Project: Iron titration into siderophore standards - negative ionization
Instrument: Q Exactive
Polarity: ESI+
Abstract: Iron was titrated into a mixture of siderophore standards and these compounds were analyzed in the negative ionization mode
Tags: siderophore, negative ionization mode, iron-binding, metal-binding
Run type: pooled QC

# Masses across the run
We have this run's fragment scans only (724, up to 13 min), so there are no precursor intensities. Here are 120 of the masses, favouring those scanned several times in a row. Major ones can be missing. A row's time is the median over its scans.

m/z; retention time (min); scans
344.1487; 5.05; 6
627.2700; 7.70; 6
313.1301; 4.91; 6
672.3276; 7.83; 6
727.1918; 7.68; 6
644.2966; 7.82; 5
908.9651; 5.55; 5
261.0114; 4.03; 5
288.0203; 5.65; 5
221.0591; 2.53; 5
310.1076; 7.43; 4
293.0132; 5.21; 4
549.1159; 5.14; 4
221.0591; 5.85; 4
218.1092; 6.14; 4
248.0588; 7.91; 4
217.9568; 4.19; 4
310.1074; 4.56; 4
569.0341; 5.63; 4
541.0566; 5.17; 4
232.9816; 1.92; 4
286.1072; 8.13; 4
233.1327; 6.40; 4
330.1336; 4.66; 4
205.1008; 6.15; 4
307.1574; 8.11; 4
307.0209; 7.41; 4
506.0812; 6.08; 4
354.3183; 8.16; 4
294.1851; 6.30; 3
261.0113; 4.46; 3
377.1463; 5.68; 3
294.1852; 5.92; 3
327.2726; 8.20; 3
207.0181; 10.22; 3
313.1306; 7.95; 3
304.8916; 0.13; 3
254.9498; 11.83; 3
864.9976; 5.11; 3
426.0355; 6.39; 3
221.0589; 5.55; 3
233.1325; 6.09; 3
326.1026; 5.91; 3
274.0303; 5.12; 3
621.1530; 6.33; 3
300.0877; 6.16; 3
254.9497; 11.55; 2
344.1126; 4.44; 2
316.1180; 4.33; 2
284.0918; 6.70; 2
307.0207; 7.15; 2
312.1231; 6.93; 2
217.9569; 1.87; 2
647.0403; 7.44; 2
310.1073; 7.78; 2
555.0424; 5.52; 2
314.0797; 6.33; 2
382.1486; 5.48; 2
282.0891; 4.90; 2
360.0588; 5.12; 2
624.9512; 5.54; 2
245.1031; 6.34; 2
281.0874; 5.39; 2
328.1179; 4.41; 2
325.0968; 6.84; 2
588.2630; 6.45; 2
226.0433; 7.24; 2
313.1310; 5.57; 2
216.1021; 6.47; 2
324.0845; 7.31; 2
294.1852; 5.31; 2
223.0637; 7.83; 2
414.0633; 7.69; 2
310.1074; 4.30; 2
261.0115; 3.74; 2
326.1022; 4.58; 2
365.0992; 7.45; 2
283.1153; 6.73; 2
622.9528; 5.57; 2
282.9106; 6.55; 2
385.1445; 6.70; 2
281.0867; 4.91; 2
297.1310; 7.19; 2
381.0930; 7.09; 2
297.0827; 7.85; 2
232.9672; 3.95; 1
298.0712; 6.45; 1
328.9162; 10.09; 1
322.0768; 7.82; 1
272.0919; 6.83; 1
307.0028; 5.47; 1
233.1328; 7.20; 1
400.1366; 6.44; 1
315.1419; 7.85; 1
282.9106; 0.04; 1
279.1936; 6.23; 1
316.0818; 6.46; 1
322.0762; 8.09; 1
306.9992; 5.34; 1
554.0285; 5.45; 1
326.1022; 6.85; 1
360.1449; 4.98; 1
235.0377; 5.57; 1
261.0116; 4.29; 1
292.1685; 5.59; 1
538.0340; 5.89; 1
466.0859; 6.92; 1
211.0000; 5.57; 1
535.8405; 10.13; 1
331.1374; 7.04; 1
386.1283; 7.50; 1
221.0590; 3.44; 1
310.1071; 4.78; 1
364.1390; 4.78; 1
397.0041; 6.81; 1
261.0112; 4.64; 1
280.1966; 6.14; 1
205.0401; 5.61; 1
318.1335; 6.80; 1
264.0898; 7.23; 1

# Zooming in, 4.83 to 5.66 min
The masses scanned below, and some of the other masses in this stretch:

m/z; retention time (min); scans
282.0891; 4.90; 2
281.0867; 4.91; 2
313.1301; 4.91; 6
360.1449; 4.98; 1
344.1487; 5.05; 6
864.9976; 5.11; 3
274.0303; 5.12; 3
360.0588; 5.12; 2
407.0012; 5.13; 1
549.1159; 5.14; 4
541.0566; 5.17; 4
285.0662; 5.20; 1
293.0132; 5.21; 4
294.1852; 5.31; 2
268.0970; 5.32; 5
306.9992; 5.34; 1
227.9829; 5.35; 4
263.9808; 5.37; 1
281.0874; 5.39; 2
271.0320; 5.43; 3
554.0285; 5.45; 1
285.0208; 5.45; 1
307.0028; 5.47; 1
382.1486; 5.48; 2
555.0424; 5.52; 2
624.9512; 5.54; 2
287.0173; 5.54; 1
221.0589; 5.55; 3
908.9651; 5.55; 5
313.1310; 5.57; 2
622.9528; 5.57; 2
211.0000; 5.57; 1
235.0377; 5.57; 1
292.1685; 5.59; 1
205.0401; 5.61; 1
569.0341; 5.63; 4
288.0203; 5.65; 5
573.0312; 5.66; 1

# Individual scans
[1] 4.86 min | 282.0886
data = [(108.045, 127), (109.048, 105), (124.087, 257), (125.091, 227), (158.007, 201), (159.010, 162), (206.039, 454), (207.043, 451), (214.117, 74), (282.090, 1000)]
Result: No confident formula. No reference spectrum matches.

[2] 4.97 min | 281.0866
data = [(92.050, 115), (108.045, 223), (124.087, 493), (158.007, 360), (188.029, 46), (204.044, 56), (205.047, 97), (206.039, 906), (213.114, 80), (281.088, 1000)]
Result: No confident formula. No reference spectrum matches.

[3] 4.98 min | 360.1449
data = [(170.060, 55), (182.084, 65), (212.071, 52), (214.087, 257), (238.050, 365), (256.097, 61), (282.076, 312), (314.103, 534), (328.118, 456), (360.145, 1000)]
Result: Ion C19H22NO6+, likely [M+H]+ of C19H21NO6; structure open.
Peaks: 360.145 = precursor; 328.118 = C18H18NO5+; 314.103 = C17H16NO5+; 282.076 = C16H12NO4+; 256.097 = C15H14NO3+; 214.087 = C13H12NO2+; 212.071 = C13H10NO2+; 170.060 = C11H8NO+

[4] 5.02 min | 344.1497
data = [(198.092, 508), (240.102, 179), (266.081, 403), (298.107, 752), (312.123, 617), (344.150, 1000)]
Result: Ion C19H22NO5+, likely [M+H]+ of C19H21NO5; structure open.
Peaks: 344.150 = precursor; 312.123 = C18H18NO4+; 298.107 = C17H16NO4+; 266.081 = C16H12NO3+; 240.102 = C15H14NO2+; 198.092 = C13H12NO+

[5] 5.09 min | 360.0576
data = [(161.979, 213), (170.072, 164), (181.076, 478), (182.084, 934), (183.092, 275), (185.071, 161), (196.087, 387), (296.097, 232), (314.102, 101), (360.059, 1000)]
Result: Candidate ion formulas, none certain: C15H16FKN3O2S+ 0.49. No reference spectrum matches.

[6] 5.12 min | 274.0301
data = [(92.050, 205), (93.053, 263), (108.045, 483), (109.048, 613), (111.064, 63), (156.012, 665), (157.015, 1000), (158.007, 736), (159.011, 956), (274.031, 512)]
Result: No confident formula. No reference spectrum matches.

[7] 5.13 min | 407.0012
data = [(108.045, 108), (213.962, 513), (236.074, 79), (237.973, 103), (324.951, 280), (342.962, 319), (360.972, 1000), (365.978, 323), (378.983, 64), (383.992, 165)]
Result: Likely inorganic or metal-containing ion.

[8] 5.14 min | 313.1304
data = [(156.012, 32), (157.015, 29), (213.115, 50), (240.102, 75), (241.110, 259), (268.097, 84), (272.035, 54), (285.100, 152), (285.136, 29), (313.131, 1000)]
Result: Precursor loses CO to 285.136, C2H4 to 285.100. Candidate ion formulas, none certain: C16H17N4O3+ 0.10. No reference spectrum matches.

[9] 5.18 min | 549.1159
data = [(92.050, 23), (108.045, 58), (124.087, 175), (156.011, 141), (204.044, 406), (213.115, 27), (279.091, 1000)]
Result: No confident formula. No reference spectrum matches.

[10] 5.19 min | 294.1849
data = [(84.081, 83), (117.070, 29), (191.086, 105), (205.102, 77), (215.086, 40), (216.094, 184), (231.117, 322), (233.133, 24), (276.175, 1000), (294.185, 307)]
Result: [M+H]+ of C20H23NO, probably E-10-Hydroxyamitriptyline, CN(C)CCC=C1c2ccccc2CC(O)c2ccccc21.
Possible structures for C20H23NO [M+H]+ (probability): E-10-Hydroxyamitriptyline, CN(C)CCC=C1c2ccccc2CC(O)c2ccccc21: 0.74; CN(C)CCCC1(O)C=c2ccccc2=Cc2ccccc21: 0.04; CN(C)CCCC1(O)c2ccccc2C=Cc2ccccc21: 0.04; not listed: 0.18
Peaks: 294.185 = precursor; 276.175 = C20H22N+; 231.117 = C18H15+; 216.094 = C17H12+•; 205.102 = C16H13+; 191.086 = C15H11+; 84.081 = C5H10N+

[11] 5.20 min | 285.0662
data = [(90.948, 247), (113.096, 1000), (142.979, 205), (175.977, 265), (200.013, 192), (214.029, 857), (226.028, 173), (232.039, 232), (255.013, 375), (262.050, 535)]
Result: No confident formula. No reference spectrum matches.

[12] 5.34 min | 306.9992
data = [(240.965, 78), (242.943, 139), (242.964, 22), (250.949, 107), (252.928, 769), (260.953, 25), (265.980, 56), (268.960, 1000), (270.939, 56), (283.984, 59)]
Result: Likely inorganic or metal-containing ion.

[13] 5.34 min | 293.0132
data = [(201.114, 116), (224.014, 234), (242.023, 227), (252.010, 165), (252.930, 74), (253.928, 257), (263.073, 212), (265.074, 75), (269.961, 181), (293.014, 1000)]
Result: Composition C9H10N4NaO2S2+; not identified further. Another ion of the same compound would help confirm this.

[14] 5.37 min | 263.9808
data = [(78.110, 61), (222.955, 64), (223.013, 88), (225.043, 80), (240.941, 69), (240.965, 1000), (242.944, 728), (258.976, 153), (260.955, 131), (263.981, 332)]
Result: Likely inorganic or metal-containing ion.

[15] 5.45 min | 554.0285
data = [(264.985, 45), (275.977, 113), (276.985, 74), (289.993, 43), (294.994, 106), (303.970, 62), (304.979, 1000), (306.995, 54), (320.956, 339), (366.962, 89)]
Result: Likely inorganic or metal-containing ion.

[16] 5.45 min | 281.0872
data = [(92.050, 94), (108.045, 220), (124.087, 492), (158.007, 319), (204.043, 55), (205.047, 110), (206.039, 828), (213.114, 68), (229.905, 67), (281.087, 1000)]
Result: No confident formula. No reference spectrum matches.

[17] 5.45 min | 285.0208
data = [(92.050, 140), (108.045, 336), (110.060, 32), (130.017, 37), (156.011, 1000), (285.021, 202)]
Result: Neutral formula C10H9ClN4O2S ([M+H]+); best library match Sulfachloropyridazine, SMILES O=S(=O)(Nc1ccc(Cl)nn1)c1ccc(N)cc1.
Peaks: 285.021 = precursor; 156.011 = C6H6NO2S+; 130.017 = C4H5ClN3+; 110.060 = C6H8NO+; 108.045 = C6H6NO+; 92.050 = C6H6N+

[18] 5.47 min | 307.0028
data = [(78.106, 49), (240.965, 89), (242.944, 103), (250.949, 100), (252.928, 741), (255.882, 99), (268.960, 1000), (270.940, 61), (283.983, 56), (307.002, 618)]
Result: Composition C10H9ClN4NaO2S+; not identified further. Another ion of the same compound would help confirm this. Much of the strong signal is not assigned to this ion.

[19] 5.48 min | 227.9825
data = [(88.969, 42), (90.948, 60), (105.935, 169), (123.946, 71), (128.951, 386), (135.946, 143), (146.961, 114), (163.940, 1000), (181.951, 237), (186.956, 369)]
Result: Likely inorganic or metal-containing ion.

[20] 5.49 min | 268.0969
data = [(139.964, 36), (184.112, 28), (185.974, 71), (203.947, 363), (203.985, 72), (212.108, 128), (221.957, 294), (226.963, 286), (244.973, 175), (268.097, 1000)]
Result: Probably not a sample metabolite as such: iron adduct ion, FeC10H23NO2Na+.

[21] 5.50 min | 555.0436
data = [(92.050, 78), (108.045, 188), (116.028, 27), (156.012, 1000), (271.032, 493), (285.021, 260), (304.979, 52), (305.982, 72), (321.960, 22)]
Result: No confident formula. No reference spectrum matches.

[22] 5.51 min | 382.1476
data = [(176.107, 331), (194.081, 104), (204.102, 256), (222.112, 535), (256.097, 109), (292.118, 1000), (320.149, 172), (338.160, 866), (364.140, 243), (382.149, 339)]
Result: Ion C18H24NO8+, likely [M+H]+ of C18H23NO8; structure open.
Peaks: 382.149 = precursor; 364.140 = C18H22NO7+; 338.160 = C17H24NO6+; 320.149 = C17H22NO5+; 292.118 = C15H18NO5+; 256.097 = C15H14NO3+; 222.112 = C12H16NO3+; 204.102 = C12H14NO2+; 176.107 = C11H14NO+

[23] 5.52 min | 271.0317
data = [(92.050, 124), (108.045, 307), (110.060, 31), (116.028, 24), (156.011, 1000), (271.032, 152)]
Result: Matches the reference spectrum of sulfamethizole. Formula C9H10N4O2S2, ion [M+H]+, structure Cc1nnc(NS(=O)(=O)c2ccc(N)cc2)s1. Regioisomers cannot be ruled out by MS2.
Peaks: 271.032 = precursor; 156.011 = C6H6NO2S+; 116.028 = C3H6N3S+; 110.060 = C6H8NO+; 108.045 = C6H6NO+; 92.050 = C6H6N+

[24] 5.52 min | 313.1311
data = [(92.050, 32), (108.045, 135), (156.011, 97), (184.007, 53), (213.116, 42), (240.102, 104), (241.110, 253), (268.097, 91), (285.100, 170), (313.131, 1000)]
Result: Precursor loses C2H4 to 285.100. No confident formula. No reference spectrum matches.

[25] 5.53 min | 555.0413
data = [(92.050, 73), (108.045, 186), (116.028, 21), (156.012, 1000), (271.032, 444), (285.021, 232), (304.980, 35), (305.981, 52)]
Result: No confident formula. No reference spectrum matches.

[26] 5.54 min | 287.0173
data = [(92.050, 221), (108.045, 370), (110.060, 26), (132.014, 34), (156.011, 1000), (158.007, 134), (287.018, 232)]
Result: No confident formula. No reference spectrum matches.

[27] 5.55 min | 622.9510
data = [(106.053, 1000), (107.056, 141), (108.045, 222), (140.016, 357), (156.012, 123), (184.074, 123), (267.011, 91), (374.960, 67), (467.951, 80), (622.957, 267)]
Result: No confident formula. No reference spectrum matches.

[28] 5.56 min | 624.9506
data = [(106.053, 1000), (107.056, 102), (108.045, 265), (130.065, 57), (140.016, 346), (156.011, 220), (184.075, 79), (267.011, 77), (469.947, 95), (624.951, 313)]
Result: No confident formula. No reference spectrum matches.

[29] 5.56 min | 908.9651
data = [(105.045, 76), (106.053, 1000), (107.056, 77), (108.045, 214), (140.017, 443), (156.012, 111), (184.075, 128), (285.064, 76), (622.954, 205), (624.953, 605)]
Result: No confident formula. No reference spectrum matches.

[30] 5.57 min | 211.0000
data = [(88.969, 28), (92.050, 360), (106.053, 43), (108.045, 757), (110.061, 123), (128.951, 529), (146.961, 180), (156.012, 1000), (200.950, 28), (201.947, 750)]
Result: No confident formula. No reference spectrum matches.

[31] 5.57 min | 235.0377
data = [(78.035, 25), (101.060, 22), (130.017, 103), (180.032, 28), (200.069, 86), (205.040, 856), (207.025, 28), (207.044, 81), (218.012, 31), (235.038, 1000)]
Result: Best ion formula, uncertain: C10H8ClN4O+.

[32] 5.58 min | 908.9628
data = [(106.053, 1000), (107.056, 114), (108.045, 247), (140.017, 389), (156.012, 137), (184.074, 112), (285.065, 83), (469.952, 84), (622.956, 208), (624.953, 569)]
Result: No confident formula. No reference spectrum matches.

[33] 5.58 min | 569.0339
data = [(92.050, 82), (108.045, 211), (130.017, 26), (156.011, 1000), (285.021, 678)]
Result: Composition C20H19Cl2N8O4S2+; not identified further.
Peaks: 108.045 = C6H6NO+; 92.050 = C6H6N+

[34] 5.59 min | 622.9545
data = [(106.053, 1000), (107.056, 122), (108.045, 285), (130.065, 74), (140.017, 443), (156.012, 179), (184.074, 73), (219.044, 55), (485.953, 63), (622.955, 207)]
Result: No confident formula. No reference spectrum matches.

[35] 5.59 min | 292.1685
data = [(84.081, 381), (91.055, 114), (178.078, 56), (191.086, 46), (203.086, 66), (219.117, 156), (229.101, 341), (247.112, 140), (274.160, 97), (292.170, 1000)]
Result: Ion C20H22NO+, likely [M+H]+ of C20H21NO; structure open.
Possible structures for C20H21NO [M+H]+ (probability): CN(C)CCC=C1c2ccccc2C2OC2c2ccccc21: 0.24; CN(C)CCC=C1c2ccccc2CC(=O)c2ccccc21 (in silico): 0.14; not listed: 0.62
Peaks: 292.170 = precursor; 274.160 = C20H20N+; 247.112 = C18H15O+; 229.101 = C18H13+; 219.117 = C17H15+; 203.086 = C16H11+; 191.086 = C15H11+; 178.078 = C14H10+•; 91.055 = C7H7+; 84.081 = C5H10N+

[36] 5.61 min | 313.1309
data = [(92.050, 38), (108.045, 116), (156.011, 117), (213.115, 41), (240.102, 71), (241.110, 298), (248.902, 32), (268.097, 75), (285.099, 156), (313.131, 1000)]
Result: Precursor loses C2H4 to 285.099. No confident formula. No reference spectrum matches.

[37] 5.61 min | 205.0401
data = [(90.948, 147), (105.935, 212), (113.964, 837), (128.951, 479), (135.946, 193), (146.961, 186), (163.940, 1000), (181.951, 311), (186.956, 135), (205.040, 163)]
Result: Likely inorganic or metal-containing ion.

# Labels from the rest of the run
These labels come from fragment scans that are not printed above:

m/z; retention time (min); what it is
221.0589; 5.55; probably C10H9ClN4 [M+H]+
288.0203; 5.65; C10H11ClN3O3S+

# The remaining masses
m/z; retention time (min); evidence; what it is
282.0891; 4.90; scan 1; unlabelled
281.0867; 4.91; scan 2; unlabelled
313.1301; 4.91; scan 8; unlabelled
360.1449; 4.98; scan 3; probably C19H21NO6 [M+H]+
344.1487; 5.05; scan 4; probably C19H21NO5 [M+H]+
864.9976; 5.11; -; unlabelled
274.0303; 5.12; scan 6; unlabelled
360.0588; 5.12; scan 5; unlabelled
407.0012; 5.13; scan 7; probably an inorganic or metal-containing ion
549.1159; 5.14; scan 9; unlabelled
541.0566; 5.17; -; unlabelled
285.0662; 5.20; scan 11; unlabelled
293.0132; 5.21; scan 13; probably C9H10N4NaO2S2+
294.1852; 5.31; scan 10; likely E-10-Hydroxyamitriptyline, C20H23NO [M+H]+
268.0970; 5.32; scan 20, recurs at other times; probably an iron adduct ion (perhaps background, or a peak's tail)
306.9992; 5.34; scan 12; probably an inorganic or metal-containing ion
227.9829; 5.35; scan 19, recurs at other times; probably an inorganic or metal-containing ion (perhaps background, or a peak's tail)
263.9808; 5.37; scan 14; probably an inorganic or metal-containing ion
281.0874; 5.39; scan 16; unlabelled
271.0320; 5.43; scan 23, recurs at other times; putatively sulfamethizole, C9H10N4O2S2 [M+H]+, often an added standard (perhaps background, or a peak's tail)
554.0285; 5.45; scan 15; probably an inorganic or metal-containing ion
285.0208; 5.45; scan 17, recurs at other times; putatively Sulfachloropyridazine, C10H9ClN4O2S [M+H]+, often an added standard (perhaps background, or a peak's tail)
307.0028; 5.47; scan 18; probably C10H9ClN4NaO2S+ (the spectrum may be mixed)
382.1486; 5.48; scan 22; probably C18H23NO8 [M+H]+
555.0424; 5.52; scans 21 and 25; unlabelled
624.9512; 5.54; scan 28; unlabelled
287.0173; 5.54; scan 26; unlabelled
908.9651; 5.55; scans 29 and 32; unlabelled
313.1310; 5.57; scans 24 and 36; unlabelled
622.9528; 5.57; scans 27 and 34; unlabelled
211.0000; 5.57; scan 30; unlabelled
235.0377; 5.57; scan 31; tentatively C10H8ClN4O+
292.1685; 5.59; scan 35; probably C20H21NO [M+H]+
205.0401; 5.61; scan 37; probably an inorganic or metal-containing ion
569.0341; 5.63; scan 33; C20H19Cl2N8O4S2+
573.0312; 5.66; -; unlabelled